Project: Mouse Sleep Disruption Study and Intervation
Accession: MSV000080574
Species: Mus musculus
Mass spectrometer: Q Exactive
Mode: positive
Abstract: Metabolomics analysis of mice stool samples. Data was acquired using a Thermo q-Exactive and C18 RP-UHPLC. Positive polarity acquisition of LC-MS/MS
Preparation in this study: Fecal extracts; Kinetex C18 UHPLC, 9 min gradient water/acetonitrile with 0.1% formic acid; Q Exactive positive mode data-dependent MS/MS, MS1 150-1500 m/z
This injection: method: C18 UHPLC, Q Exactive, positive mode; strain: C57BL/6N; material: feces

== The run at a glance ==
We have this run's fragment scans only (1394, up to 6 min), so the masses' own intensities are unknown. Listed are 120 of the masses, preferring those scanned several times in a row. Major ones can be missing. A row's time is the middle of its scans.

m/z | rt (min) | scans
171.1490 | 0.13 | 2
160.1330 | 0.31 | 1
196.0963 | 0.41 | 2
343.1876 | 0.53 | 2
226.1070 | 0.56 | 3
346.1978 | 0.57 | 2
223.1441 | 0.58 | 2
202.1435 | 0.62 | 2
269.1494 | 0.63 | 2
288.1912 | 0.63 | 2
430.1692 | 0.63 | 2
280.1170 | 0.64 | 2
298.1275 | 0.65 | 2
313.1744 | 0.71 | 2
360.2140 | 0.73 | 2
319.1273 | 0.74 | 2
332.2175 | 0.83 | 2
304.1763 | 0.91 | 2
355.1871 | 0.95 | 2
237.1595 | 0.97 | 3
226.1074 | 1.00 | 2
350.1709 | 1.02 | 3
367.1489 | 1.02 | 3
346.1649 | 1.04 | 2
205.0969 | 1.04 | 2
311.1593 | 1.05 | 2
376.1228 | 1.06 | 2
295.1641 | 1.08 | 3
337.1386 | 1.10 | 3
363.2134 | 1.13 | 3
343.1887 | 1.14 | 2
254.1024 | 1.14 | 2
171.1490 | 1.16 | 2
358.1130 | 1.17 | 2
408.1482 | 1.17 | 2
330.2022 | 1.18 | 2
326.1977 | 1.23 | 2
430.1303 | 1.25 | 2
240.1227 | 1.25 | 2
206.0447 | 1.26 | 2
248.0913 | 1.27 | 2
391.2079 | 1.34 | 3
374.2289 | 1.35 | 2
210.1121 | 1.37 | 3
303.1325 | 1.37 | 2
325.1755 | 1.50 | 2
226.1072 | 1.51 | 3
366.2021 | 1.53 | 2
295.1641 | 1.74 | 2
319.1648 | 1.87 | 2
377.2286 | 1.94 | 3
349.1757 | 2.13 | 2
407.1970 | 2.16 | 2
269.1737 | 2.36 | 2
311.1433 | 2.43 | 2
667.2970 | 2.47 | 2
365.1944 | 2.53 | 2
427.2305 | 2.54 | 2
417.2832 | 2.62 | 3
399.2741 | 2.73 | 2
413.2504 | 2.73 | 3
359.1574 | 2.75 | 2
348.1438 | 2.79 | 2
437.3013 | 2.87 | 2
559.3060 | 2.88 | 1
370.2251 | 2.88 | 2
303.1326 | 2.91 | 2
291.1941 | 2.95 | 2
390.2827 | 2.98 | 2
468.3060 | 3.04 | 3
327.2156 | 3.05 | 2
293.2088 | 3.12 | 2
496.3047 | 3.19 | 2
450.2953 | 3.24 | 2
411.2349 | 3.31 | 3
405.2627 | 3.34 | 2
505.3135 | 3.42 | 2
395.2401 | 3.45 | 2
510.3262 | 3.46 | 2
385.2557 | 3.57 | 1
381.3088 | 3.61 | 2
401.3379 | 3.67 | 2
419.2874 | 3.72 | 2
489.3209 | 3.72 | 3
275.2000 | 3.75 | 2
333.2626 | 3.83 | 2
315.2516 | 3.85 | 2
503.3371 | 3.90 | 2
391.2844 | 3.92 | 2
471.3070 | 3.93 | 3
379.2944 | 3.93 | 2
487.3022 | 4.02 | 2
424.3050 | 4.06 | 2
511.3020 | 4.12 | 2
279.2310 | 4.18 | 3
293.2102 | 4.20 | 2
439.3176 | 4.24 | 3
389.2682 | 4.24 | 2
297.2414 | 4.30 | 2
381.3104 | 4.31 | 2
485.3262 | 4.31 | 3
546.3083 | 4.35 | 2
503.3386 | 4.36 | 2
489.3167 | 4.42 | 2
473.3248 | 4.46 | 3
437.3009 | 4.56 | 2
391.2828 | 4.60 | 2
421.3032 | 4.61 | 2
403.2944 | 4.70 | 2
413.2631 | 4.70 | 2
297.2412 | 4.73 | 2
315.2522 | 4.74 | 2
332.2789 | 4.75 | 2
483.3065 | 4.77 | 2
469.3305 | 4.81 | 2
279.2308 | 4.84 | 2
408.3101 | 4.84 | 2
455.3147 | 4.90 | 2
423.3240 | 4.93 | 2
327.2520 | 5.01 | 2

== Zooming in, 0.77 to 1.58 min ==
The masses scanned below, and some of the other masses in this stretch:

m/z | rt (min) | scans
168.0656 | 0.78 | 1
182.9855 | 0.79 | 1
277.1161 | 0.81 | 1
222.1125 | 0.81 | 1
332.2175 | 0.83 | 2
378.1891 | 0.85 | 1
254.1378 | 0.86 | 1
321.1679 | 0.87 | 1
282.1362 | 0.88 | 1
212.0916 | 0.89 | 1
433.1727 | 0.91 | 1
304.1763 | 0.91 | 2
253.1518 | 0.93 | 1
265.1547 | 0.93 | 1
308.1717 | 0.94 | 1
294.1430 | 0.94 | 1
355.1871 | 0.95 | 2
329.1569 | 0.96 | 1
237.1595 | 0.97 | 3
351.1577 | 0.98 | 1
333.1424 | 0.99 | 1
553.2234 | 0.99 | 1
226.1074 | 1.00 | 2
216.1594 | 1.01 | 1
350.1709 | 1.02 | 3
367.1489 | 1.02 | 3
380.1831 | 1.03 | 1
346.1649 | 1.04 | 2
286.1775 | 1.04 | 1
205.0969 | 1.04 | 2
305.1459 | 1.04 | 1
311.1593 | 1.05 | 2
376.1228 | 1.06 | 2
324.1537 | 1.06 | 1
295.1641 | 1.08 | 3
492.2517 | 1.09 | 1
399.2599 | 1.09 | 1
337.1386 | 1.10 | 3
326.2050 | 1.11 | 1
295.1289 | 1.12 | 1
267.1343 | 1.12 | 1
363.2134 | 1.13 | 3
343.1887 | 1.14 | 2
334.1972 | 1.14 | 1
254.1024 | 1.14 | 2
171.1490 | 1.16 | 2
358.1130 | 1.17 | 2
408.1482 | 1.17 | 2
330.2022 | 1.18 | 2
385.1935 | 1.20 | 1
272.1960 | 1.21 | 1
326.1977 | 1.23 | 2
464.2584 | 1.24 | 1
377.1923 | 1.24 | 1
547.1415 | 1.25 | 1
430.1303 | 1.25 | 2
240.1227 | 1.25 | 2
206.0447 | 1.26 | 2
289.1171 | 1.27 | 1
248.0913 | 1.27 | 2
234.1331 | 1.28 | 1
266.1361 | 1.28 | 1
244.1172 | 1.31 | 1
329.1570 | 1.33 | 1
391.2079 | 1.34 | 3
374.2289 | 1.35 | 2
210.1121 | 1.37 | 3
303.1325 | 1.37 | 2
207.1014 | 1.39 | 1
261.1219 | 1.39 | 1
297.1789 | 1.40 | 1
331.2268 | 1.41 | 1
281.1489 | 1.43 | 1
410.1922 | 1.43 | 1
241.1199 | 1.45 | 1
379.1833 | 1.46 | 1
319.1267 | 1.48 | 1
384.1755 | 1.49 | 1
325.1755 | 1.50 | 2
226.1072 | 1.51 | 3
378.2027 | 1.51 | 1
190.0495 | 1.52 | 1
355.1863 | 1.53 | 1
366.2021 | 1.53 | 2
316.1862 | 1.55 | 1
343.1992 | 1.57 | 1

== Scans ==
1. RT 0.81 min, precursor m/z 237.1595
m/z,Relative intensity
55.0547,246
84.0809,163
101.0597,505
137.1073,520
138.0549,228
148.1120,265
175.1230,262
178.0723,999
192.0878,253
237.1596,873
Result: Ion C13H21N2O2+, likely [M+H]+ of C13H20N2O2; structure open. This scan alone may not settle the call.
Possible structures for C13H20N2O2 [M+H]+ (probability):
N-(4-aminobutyl)-3-(4-hydroxyphenyl)propanimidic acid, NCCCCNC(=O)CCc1ccc(O)cc1: 0.18
N-(4-aminobutyl)-3-(2-hydroxyphenyl)propanamide, NCCCCNC(=O)CCc1ccccc1O: 0.10
none of these: 0.72
Peaks:
237.1596: precursor
175.1230: C11H15N2+ loss of C2H6O2
148.1120: C10H14N+ loss of C3H7NO2
138.0549: C7H8NO2+ loss of C6H13N
137.1073: C8H13N2+ loss of C5H8O2
101.0597: C5H9O2+ loss of C8H12N2
84.0809: C5H10N+ loss of C8H11NO2
55.0547: C4H7+ loss of C9H14N2O2

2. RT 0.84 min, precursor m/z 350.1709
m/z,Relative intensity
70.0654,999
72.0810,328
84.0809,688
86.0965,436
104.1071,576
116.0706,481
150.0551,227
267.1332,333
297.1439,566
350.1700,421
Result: Ion C17H24N3O5+, likely [M+H]+ of C17H23N3O5; structure open.
Peaks:
350.1700: precursor
297.1439: C14H21N2O5+ loss of C3H3N
267.1332: C13H19N2O4+ loss of C4H5NO
150.0551: C8H8NO2+
116.0706: C5H10NO2+
104.1071: C5H14NO+
86.0965: C5H12N+
84.0809: C5H10N+
72.0810: C4H10N+
70.0654: C4H8N+

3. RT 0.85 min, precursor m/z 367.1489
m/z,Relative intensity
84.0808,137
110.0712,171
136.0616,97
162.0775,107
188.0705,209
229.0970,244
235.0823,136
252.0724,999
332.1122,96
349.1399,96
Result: [M+H]+ of C17H22N2O7; probably 1-beta-D-Glucopyranosyl-L-tryptophan, NC(Cc1cn(C2OC(CO)C(O)C(O)C2O)c2ccccc12)C(=O)O or a near isomer.
Possible structures for C17H22N2O7 [M+H]+ (probability):
1-beta-D-Glucopyranosyl-L-tryptophan, NC(Cc1cn(C2OC(CO)C(O)C(O)C2O)c2ccccc12)C(=O)O: 0.17
Tryptophan 2-C-mannoside, NC(Cc1c(C2OC(CO)C(O)C(O)C2O)[nH]c2ccccc12)C(=O)O: 0.11
none of these: 0.72
Peaks:
349.1399: C17H21N2O6+ loss of H2O
332.1122: C17H18NO6+ loss of H2O + NH3
252.0724: C11H12N2O5+•
235.0823: C9H15O7+ loss of C8H8N2
229.0970: C13H13N2O2+ loss of C4H10O5
188.0705: C11H10NO2+ loss of C6H13NO5
84.0808: C5H10N+

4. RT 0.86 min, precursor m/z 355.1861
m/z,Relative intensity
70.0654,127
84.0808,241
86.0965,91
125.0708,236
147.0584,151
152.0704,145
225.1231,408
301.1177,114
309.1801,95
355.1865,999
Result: Ion formula probably C17H27N2O6+. Another ion of the same compound would help confirm this.
Peaks:
355.1865: precursor
309.1801: C16H25N2O4+ loss of CH2O2
225.1231: C11H17N2O3+ loss of C6H10O3
152.0704: C8H10NO2+
125.0708: C6H9N2O+
86.0965: C5H12N+
84.0808: C5H10N+
70.0654: C4H8N+

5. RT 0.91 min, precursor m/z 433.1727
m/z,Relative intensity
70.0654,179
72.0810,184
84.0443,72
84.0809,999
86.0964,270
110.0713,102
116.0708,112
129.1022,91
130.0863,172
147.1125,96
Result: Fragments with one fitting formula: 147.1125 C6H15N2O2+, 116.0708 C5H10NO2+, 86.0964 C5H12N+, 84.0809 C5H10N+, 84.0443 C4H6NO+, 72.0810 C4H10N+, 70.0654 C4H8N+. Often a marker: 86.0964 (leucine or isoleucine immonium), 84.0809 (lysine or pipecolate immonium), 70.0654 (proline immonium); isomers are possible.

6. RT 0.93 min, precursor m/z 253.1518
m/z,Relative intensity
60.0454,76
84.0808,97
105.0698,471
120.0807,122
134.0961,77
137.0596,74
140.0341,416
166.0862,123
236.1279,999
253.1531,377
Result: Ion C11H22N2NaO3+, likely [M+Na]+ of C11H22N2O3; structure open.

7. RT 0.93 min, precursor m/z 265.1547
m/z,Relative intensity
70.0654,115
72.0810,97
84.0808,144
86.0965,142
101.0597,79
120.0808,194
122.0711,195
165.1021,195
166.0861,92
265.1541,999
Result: Ion C14H21N2O3+, likely [M+H]+ of C14H20N2O3; structure open.
Peaks:
265.1541: precursor
166.0861: C9H12NO2+ loss of C5H9NO
165.1021: C9H13N2O+ loss of C5H8O2
120.0808: C8H10N+ loss of C6H11NO3
101.0597: C5H9O2+ loss of C9H12N2O
86.0965: C5H12N+ loss of C9H9NO3
84.0808: C5H10N+ loss of C9H11NO3
72.0810: C4H10N+ loss of C10H11NO3
70.0654: C4H8N+ loss of C10H13NO3

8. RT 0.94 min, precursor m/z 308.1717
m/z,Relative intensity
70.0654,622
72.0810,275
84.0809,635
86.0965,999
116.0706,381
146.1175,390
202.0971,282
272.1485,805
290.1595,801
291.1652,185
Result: Ion formula probably C13H26NO7+.
Peaks:
290.1595: C13H24NO6+ loss of H2O
272.1485: C13H22NO5+ loss of 2 H2O
146.1175: C7H16NO2+ loss of C6H10O5
116.0706: C5H10NO2+ loss of C8H16O5
86.0965: C5H12N+
84.0809: C5H10N+
72.0810: C4H10N+
70.0654: C4H8N+

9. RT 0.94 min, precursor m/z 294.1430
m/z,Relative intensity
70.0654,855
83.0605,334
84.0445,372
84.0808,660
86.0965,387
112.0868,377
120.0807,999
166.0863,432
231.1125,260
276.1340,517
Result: Tentatively Gln-Phe, NC(=O)CCC(N)C(=O)NC(Cc1ccccc1)C(=O)O or a related isomer (C14H19N3O4, [M+H]+). Class: Carboxylic acids and derivatives.
Peaks:
276.1340: C14H18N3O3+ loss of H2O
231.1125: C13H15N2O2+ loss of CH5NO2
166.0863: C9H12NO2+ loss of C5H8N2O2
120.0807: C8H10N+ loss of C6H10N2O4
112.0868: C5H10N3+ loss of C9H10O4
86.0965: C5H12N+
84.0808: C5H10N+
84.0445: C4H6NO+
83.0605: C4H7N2+
70.0654: C4H8N+

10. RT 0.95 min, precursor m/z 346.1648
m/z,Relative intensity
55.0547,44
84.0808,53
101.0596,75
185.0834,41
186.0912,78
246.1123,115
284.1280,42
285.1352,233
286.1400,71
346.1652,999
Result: Fragments with one fitting formula: 84.0808 C5H10N+, 55.0547 C4H7+. Often a marker: 84.0808 (lysine or pipecolate immonium); isomers are possible.

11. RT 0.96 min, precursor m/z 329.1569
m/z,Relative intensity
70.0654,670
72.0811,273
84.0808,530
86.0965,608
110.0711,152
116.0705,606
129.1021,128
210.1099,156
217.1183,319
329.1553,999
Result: Fragments with one fitting formula: 116.0705 C5H10NO2+, 86.0965 C5H12N+, 84.0808 C5H10N+, 72.0811 C4H10N+, 70.0654 C4H8N+. Often a marker: 86.0965 (leucine or isoleucine immonium), 84.0808 (lysine or pipecolate immonium), 70.0654 (proline immonium); isomers are possible.

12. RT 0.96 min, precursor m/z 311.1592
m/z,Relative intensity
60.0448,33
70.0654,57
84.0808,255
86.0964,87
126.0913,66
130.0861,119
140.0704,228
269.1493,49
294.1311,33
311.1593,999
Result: Ion C15H23N2O5+, likely [M+H]+ of C15H22N2O5; structure open. Class: Carboxylic acids and derivatives.
Possible structures for C15H22N2O5 [M+H]+ (probability):
COc1cn(CCCCC(NC(C)=O)C(=O)O)c(C)cc1=O (in silico): 0.07
CCc1c(O)c(=O)ccn1CCCCC(NC(C)=O)C(=O)O (in silico): 0.03
none of these: 0.90
Peaks:
311.1593: precursor
269.1493: C13H21N2O4+ loss of C2H2O
140.0704: C7H10NO2+ loss of C8H13NO3
126.0913: C7H12NO+ loss of C8H11NO4
86.0964: C5H12N+
84.0808: C5H10N+
70.0654: C4H8N+
60.0448: C2H6NO+

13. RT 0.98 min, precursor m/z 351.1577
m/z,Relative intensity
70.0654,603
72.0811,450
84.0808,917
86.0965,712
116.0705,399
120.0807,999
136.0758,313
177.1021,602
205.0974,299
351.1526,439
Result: Ranked ion formulas (unconfirmed): C14H27N2O6S+ 0.33. Fragments with one fitting formula: 136.0758 C8H10NO+, 120.0807 C8H10N+, 116.0705 C5H10NO2+, 86.0965 C5H12N+, 84.0808 C5H10N+, 72.0811 C4H10N+, 70.0654 C4H8N+. Often a marker: 136.0758 (tyrosine immonium), 120.0807 (phenylalanine immonium), 86.0965 (leucine or isoleucine immonium); isomers are possible.

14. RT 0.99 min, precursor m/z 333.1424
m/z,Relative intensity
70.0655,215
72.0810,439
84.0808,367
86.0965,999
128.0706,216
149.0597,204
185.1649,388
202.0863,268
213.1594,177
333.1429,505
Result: Appears at about the same time as scan 2, and the two masses fit one molecule, C17H23N3O5, as [M+H]+ there and [M+H-NH3]+ here. Without that clue: Ion formula probably C15H22N2NaO5+. Another ion of the same compound would help confirm this.
Peaks:
333.1429: precursor
213.1594: C11H21N2O2+ loss of C4HNaO3
202.0863: C12H12NO2+
149.0597: C9H9O2+ loss of C6H13N2NaO3
128.0706: C6H10NO2+
86.0965: C5H12N+
84.0808: C5H10N+
72.0810: C4H10N+
70.0655: C4H8N+

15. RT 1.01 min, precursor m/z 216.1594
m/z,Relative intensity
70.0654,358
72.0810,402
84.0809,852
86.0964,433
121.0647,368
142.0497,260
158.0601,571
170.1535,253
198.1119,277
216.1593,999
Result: Composition C11H22NO3+; not identified further.
Peaks:
216.1593: precursor
170.1535: C10H20NO+ loss of CH2O2
121.0647: C8H9O+
86.0964: C5H12N+ loss of C6H10O3
84.0809: C5H10N+ loss of C6H12O3
72.0810: C4H10N+ loss of C7H12O3
70.0654: C4H8N+ loss of C7H14O3

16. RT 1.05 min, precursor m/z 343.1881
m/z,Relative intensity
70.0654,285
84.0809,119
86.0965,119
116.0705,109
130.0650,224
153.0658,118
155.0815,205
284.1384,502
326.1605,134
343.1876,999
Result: Ion C17H23N6O2+, likely [M+H]+ of C17H22N6O2; structure open.
Possible structures for C17H22N6O2 [M+H]+ (probability):
NC(N)=NCCCC1NC(=O)C(Cc2c[nH]c3ccccc23)NC1=O: 0.50
none of these: 0.50
Peaks:
343.1876: precursor
326.1605: C17H20N5O2+ loss of NH3
284.1384: C16H18N3O2+ loss of CH5N3
155.0815: C7H11N2O2+ loss of C10H12N4
153.0658: C7H9N2O2+ loss of C10H14N4
130.0650: C9H8N+
116.0705: C5H10NO2+
86.0965: C5H12N+
84.0809: C5H10N+
70.0654: C4H8N+

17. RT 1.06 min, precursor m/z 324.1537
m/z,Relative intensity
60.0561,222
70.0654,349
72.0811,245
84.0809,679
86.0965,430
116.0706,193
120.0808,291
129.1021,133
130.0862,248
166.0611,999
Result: Ion C15H22N3O5+, likely [M+H]+ of C15H21N3O5; structure open.
Possible structures for C15H21N3O5 [M+H]+ (probability):
Gly-Phe-Thr, CC(O)C(NC(=O)C(Cc1ccccc1)NC(=O)CN)C(=O)O: 0.10
none of these: 0.90
Peaks:
166.0611: C7H8N3O2+ loss of C8H14O3
129.1021: C6H13N2O+ loss of C9H9NO4
120.0808: C8H10N+
116.0706: C5H10NO2+
86.0965: C5H12N+
84.0809: C5H10N+
72.0811: C4H10N+
70.0654: C4H8N+

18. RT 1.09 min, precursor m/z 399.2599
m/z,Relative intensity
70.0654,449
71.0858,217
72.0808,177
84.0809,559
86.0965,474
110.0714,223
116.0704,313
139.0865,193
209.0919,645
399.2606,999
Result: Ranked ion formulas (unconfirmed): C19H35N4O5+ 0.14. Fragments with one fitting formula: 116.0704 C5H10NO2+, 86.0965 C5H12N+, 84.0809 C5H10N+, 72.0808 C4H10N+, 71.0858 C5H11+, 70.0654 C4H8N+. Often a marker: 86.0965 (leucine or isoleucine immonium), 84.0809 (lysine or pipecolate immonium), 70.0654 (proline immonium); isomers are possible.

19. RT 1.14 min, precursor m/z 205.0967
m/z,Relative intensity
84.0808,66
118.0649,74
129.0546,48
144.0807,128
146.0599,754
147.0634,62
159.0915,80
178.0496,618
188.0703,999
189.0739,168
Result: Composition C11H13N2O2+; not identified further. Class: Indoles and derivatives.
Peaks:
188.0703: C11H10NO2+ loss of NH3
159.0915: C10H11N2+ loss of CH2O2
146.0599: C9H8NO+ loss of C2H5NO
144.0807: C10H10N+ loss of CH3NO2
118.0649: C8H8N+ loss of C3H5NO2
84.0808: C5H10N+ loss of C6H3NO2

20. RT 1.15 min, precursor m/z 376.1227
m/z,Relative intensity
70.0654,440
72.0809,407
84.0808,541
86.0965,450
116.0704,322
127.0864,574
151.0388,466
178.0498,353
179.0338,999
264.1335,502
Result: Ion C15H22NO10+, likely [M+H]+ of C15H21NO10; structure open.
Peaks:
179.0338: C9H7O4+ loss of C6H15NO6
178.0498: C9H8NO3+ loss of C6H14O7
151.0388: C8H7O3+
116.0704: C5H10NO2+
86.0965: C5H12N+
84.0808: C5H10N+
72.0809: C4H10N+
70.0654: C4H8N+

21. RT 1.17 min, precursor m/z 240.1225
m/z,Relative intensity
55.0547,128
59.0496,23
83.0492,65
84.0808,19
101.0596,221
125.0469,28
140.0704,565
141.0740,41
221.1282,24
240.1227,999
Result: Composition C12H18NO4+; not identified further.
Possible structures for C12H17NO4 [M+H]+ (probability):
CCc1c(O)c(=O)ccn1CCCCC(=O)O (in silico): 0.17
none of these: 0.83
Peaks:
240.1227: precursor
140.0704: C7H10NO2+ loss of C5H8O2
101.0596: C5H9O2+ loss of C7H9NO2
83.0492: C5H7O+ loss of C7H11NO3
59.0496: C3H7O+ loss of C9H11NO3
55.0547: C4H7+ loss of C8H11NO4

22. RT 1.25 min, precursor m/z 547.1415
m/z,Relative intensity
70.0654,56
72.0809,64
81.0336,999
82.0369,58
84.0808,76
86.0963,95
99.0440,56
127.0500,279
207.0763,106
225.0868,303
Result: [M+H]+ of C20H27N4O12P; best candidate, uncertain: Cc1cn(C2CC(O)C(COP(=O)(O)OC3CC(n4cc(C)c(=O)[nH]c4=O)OC3CO)O2)c(=O)[nH]c1=O.
Peaks:
225.0868: C10H13N2O4+
207.0763: C10H11N2O3+
127.0500: C5H7N2O2+
99.0440: C5H7O2+
86.0963: C5H12N+
84.0808: C5H10N+
81.0336: C5H5O+
72.0809: C4H10N+
70.0654: C4H8N+

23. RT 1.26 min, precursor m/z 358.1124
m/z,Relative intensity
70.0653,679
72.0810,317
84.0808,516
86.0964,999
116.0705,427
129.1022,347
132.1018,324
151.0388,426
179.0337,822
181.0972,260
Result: Composition C15H20NO9+; not identified further.
Peaks:
179.0337: C9H7O4+ loss of C6H13NO5
151.0388: C8H7O3+
132.1018: C6H14NO2+
116.0705: C5H10NO2+
86.0964: C5H12N+
84.0808: C5H10N+
72.0810: C4H10N+
70.0653: C4H8N+

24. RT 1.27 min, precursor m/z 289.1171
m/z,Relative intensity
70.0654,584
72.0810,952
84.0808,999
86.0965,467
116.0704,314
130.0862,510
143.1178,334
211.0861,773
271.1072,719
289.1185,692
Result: Composition C15H17N2O4+; not identified further.
Peaks:
289.1185: precursor
271.1072: C15H15N2O3+ loss of H2O
211.0861: C13H11N2O+ loss of C2H6O3
116.0704: C5H10NO2+ loss of C10H7NO2
86.0965: C5H12N+
84.0808: C5H10N+
72.0810: C4H10N+
70.0654: C4H8N+

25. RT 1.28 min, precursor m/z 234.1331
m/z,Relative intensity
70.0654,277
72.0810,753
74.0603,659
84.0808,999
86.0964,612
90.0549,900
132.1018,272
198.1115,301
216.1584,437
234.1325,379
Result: Ion C10H20NO5+, likely [M+H]+ of C10H19NO5; structure open.
Possible structures for C10H19NO5 [M+H]+ (probability):
CC(O)C(C)(C)C(O)C(=O)NCCC(=O)O: 0.36
none of these: 0.64
Peaks:
234.1325: precursor
198.1115: C10H16NO3+ loss of 2 H2O
132.1018: C6H14NO2+ loss of C4H6O3
90.0549: C3H8NO2+ loss of C7H12O3
86.0964: C5H12N+ loss of C5H8O5
84.0808: C5H10N+ loss of C5H10O5
74.0603: C3H8NO+ loss of C7H12O4
72.0810: C4H10N+ loss of C6H10O5
70.0654: C4H8N+ loss of C6H12O5

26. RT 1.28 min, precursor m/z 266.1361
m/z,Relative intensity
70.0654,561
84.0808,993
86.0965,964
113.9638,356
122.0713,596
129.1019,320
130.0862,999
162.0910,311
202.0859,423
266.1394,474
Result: Ion formula probably C14H20NO4+. This spectrum alone may not be enough to confirm it.
Peaks:
266.1394: precursor
202.0859: C12H12NO2+
162.0910: C10H12NO+ loss of C4H8O3
86.0965: C5H12N+ loss of C9H8O4
84.0808: C5H10N+ loss of C9H10O4
70.0654: C4H8N+ loss of C10H12O4

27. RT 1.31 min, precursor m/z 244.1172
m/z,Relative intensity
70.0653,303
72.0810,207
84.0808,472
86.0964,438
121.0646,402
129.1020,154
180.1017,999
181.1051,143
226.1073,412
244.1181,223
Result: Ion C11H18NO5+, likely [M+H]+ of C11H17NO5; structure open. Class: Carboxylic acids and derivatives.
Possible structures for C11H17NO5 [M+H]+ (probability):
CC(C)C(NC(=O)CC=CCC(=O)O)C(=O)O (in silico): 0.16
none of these: 0.84
Peaks:
244.1181: precursor
226.1073: C11H16NO4+ loss of H2O
180.1017: C10H14NO2+ loss of CH2O2 + H2O
121.0646: C8H9O+ loss of C3H9NO4
86.0964: C5H12N+ loss of C6H6O5
84.0808: C5H10N+ loss of C6H8O5
72.0810: C4H10N+ loss of C7H8O5
70.0653: C4H8N+ loss of C7H10O5

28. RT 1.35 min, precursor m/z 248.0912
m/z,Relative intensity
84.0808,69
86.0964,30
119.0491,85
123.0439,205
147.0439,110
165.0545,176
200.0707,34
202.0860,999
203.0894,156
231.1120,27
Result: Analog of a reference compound (O=C(O)C(Cc1ccc(O)cc1)Nc1ccc(O)cc1); mass difference -26.0157, -C2H2. Likely C13H13NO4, observed as [M+H]+. Treat the relationship as a lead only.
Peaks:
202.0860: C12H12NO2+ loss of CH2O2
165.0545: C9H9O3+ loss of C4H5NO
147.0439: C9H7O2+ loss of C4H7NO2
123.0439: C7H7O2+ loss of C6H7NO2
119.0491: C8H7O+ loss of C5H7NO3

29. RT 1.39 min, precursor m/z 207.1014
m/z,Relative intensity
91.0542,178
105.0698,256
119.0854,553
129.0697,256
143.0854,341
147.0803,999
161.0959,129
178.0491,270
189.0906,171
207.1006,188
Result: Composition C12H15O3+; not identified further.
Peaks:
207.1006: precursor
189.0906: C12H13O2+ loss of H2O
161.0959: C11H13O+ loss of CH2O2
147.0803: C10H11O+ loss of C2H4O2
143.0854: C11H11+ loss of CH2O2 + H2O
129.0697: C10H9+ loss of C2H6O3
119.0854: C9H11+ loss of C3H4O3
105.0698: C8H9+ loss of C4H6O3
91.0542: C7H7+ loss of C5H8O3

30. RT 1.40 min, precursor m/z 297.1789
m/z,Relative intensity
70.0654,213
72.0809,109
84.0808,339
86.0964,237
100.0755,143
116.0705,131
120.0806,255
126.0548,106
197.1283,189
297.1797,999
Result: Composition C15H25N2O4+; not identified further.
Peaks:
297.1797: precursor
197.1283: C10H17N2O2+ loss of C5H8O2
126.0548: C6H8NO2+ loss of C9H17NO2
120.0806: C8H10N+ loss of C7H15NO4
116.0705: C5H10NO2+ loss of C10H15NO2
100.0755: C5H10NO+ loss of C10H15NO3
86.0964: C5H12N+
84.0808: C5H10N+
72.0809: C4H10N+
70.0654: C4H8N+

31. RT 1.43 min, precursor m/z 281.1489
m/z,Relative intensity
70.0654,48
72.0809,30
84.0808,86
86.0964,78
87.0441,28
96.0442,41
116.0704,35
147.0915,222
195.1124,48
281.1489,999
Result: Ion formula probably C14H21N2O4+.
Peaks:
281.1489: precursor
195.1124: C10H15N2O2+ loss of C4H6O2
147.0915: C9H11N2+ loss of C5H10O4
116.0704: C5H10NO2+ loss of C9H11NO2
96.0442: C5H6NO+ loss of C9H15NO3
87.0441: C4H7O2+ loss of C10H14N2O2
86.0964: C5H12N+ loss of C9H9NO4
84.0808: C5H10N+ loss of C9H11NO4
72.0809: C4H10N+
70.0654: C4H8N+

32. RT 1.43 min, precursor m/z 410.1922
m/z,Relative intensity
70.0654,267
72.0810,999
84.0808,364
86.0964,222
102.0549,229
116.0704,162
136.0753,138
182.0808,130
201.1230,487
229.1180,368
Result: Ion C19H28N3O7+, likely [M+H]+ of C19H27N3O7; structure open. Class: Polypeptides.
Possible structures for C19H27N3O7 [M+H]+ (probability):
Val-Glu-Tyr, CC(C)C(N)C(=O)NC(CCC(=O)O)C(=O)NC(Cc1ccc(O)cc1)C(=O)O: 0.48
Glu-Val-Tyr, CC(C)C(NC(=O)C(N)CCC(=O)O)C(=O)NC(Cc1ccc(O)cc1)C(=O)O: 0.08
none of these: 0.44
Peaks:
229.1180: C10H17N2O4+ loss of C9H11NO3
201.1230: C9H17N2O3+
182.0808: C9H12NO3+
136.0753: C8H10NO+
116.0704: C5H10NO2+
102.0549: C4H8NO2+
86.0964: C5H12N+
84.0808: C5H10N+
72.0810: C4H10N+
70.0654: C4H8N+

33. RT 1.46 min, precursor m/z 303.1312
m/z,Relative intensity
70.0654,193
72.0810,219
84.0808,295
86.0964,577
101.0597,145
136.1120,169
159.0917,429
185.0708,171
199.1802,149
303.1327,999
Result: Ion formula probably C14H20N2NaO4+. Another ion of the same compound would help confirm this.
Peaks:
303.1327: precursor
185.0708: C11H9N2O+
159.0917: C10H11N2+ loss of C4H9NaO4
136.1120: C9H14N+ loss of C5H6NNaO4
101.0597: C5H9O2+
86.0964: C5H12N+
84.0808: C5H10N+
72.0810: C4H10N+
70.0654: C4H8N+

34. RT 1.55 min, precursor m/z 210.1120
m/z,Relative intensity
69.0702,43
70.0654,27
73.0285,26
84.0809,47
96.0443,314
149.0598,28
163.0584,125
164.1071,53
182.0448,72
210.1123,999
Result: Composition C11H16NO3+; not identified further.
Peaks:
210.1123: precursor
164.1071: C10H14NO+ loss of CH2O2
149.0598: C9H9O2+ loss of C2H7NO
96.0443: C5H6NO+ loss of C6H10O2
84.0809: C5H10N+ loss of C6H6O3
73.0285: C3H5O2+ loss of C8H11NO
70.0654: C4H8N+ loss of C7H8O3
69.0702: C5H9+ loss of C6H7NO3

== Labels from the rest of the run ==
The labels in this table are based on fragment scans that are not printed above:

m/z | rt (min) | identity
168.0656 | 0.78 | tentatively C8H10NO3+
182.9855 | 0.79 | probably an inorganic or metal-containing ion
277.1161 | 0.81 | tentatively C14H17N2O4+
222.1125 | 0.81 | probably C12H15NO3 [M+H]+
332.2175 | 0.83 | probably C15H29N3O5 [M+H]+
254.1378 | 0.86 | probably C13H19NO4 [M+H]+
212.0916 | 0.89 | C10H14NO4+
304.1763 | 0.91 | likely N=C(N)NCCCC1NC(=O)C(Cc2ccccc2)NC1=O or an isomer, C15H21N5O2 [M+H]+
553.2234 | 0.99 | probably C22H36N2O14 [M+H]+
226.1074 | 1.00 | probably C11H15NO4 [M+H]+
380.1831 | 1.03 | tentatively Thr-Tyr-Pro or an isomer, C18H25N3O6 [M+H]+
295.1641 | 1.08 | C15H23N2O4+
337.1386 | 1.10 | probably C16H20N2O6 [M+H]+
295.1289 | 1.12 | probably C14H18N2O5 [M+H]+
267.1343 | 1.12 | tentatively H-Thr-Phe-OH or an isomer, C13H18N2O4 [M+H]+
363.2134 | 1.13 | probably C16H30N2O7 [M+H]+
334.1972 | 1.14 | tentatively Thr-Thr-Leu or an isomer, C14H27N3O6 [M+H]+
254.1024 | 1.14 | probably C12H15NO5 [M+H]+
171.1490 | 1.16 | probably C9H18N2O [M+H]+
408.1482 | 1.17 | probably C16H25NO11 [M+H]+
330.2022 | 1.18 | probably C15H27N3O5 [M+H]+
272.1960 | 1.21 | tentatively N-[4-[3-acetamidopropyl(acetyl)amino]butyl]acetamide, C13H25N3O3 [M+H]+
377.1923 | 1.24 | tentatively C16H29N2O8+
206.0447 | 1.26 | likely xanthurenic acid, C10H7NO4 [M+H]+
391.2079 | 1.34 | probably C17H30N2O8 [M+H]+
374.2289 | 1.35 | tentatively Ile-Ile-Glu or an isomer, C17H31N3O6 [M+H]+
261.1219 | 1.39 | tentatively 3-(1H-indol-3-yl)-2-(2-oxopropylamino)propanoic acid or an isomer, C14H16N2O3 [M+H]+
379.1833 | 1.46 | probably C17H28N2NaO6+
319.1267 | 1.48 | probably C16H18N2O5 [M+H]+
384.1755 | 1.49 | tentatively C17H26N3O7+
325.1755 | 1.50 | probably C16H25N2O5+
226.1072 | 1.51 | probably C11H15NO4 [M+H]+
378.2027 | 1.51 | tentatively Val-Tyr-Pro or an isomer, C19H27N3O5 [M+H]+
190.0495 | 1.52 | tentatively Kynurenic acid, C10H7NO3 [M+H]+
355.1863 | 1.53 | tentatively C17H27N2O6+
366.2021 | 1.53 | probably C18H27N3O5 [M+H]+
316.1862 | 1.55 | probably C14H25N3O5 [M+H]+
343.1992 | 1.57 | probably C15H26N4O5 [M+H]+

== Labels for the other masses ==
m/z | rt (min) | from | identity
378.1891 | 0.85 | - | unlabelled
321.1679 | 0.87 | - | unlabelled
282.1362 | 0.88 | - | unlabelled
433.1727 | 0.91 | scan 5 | unlabelled
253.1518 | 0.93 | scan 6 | probably C11H22N2O3 [M+Na]+
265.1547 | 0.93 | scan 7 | probably C14H20N2O3 [M+H]+
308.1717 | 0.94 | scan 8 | tentatively C13H26NO7+
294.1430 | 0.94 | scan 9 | tentatively Gln-Phe or an isomer, C14H19N3O4 [M+H]+
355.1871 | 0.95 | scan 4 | tentatively C17H27N2O6+
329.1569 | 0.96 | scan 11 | unlabelled
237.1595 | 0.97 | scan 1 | probably C13H20N2O2 [M+H]+
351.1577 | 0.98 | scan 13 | unlabelled
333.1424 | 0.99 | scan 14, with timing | probably [M+Na]+ of the molecule that gives 311.1593 (C15H22N2O5)
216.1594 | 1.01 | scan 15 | C11H22NO3+
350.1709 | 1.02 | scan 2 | probably C17H23N3O5 [M+H]+
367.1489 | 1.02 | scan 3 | likely 1-beta-D-Glucopyranosyl-L-tryptophan or an isomer, C17H22N2O7 [M+H]+
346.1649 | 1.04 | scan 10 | unlabelled
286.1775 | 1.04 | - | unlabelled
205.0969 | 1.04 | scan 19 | C11H13N2O2+
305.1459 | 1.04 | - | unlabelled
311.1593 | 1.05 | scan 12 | probably C15H22N2O5 [M+H]+
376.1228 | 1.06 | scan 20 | probably C15H21NO10 [M+H]+
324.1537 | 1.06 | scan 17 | probably C15H21N3O5 [M+H]+
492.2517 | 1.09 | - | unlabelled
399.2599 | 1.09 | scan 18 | unlabelled
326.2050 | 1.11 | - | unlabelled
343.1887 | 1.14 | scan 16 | probably C17H22N6O2 [M+H]+
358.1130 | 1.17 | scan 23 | C15H20NO9+
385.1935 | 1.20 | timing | probably [M+Na]+ of the molecule that gives 363.2134 (C16H30N2O7)
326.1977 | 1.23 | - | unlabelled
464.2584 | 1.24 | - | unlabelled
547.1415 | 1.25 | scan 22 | tentatively Cc1cn(C2CC(O)C(COP(=O)(O)OC3CC(n4cc(C)c(=O)[nH]c4=O)OC3CO)O2)c(=O)[nH]c1=O, C20H27N4O12P [M+H]+
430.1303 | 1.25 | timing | probably [M+Na]+ of the molecule that gives 408.1482 (C16H25NO11)
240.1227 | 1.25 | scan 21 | C12H18NO4+
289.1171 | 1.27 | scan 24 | C15H17N2O4+
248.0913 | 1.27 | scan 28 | probably C13H13NO4 [M+H]+
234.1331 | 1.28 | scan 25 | probably C10H19NO5 [M+H]+
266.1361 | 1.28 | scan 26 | tentatively C14H20NO4+
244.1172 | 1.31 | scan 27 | probably C11H17NO5 [M+H]+
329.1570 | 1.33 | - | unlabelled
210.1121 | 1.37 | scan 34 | C11H16NO3+
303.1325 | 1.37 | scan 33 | tentatively C14H20N2NaO4+
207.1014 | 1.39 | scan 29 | C12H15O3+
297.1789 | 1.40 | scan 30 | C15H25N2O4+
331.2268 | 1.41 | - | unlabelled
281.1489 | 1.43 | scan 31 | tentatively C14H21N2O4+
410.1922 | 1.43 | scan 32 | probably C19H27N3O7 [M+H]+
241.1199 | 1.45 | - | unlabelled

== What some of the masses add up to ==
- At 1.05 min, 2 masses probably come from one molecule, C15H22N2O5: 311.1593 [M+H]+ and 333.1424 [M+Na]+.
- At 1.13 min, 2 masses probably come from one molecule, C16H30N2O7: 363.2134 [M+H]+ and 385.1935 [M+Na]+.
- At 1.17 min, 2 masses probably come from one molecule, C16H25NO11: 408.1482 [M+H]+ and 430.1303 [M+Na]+.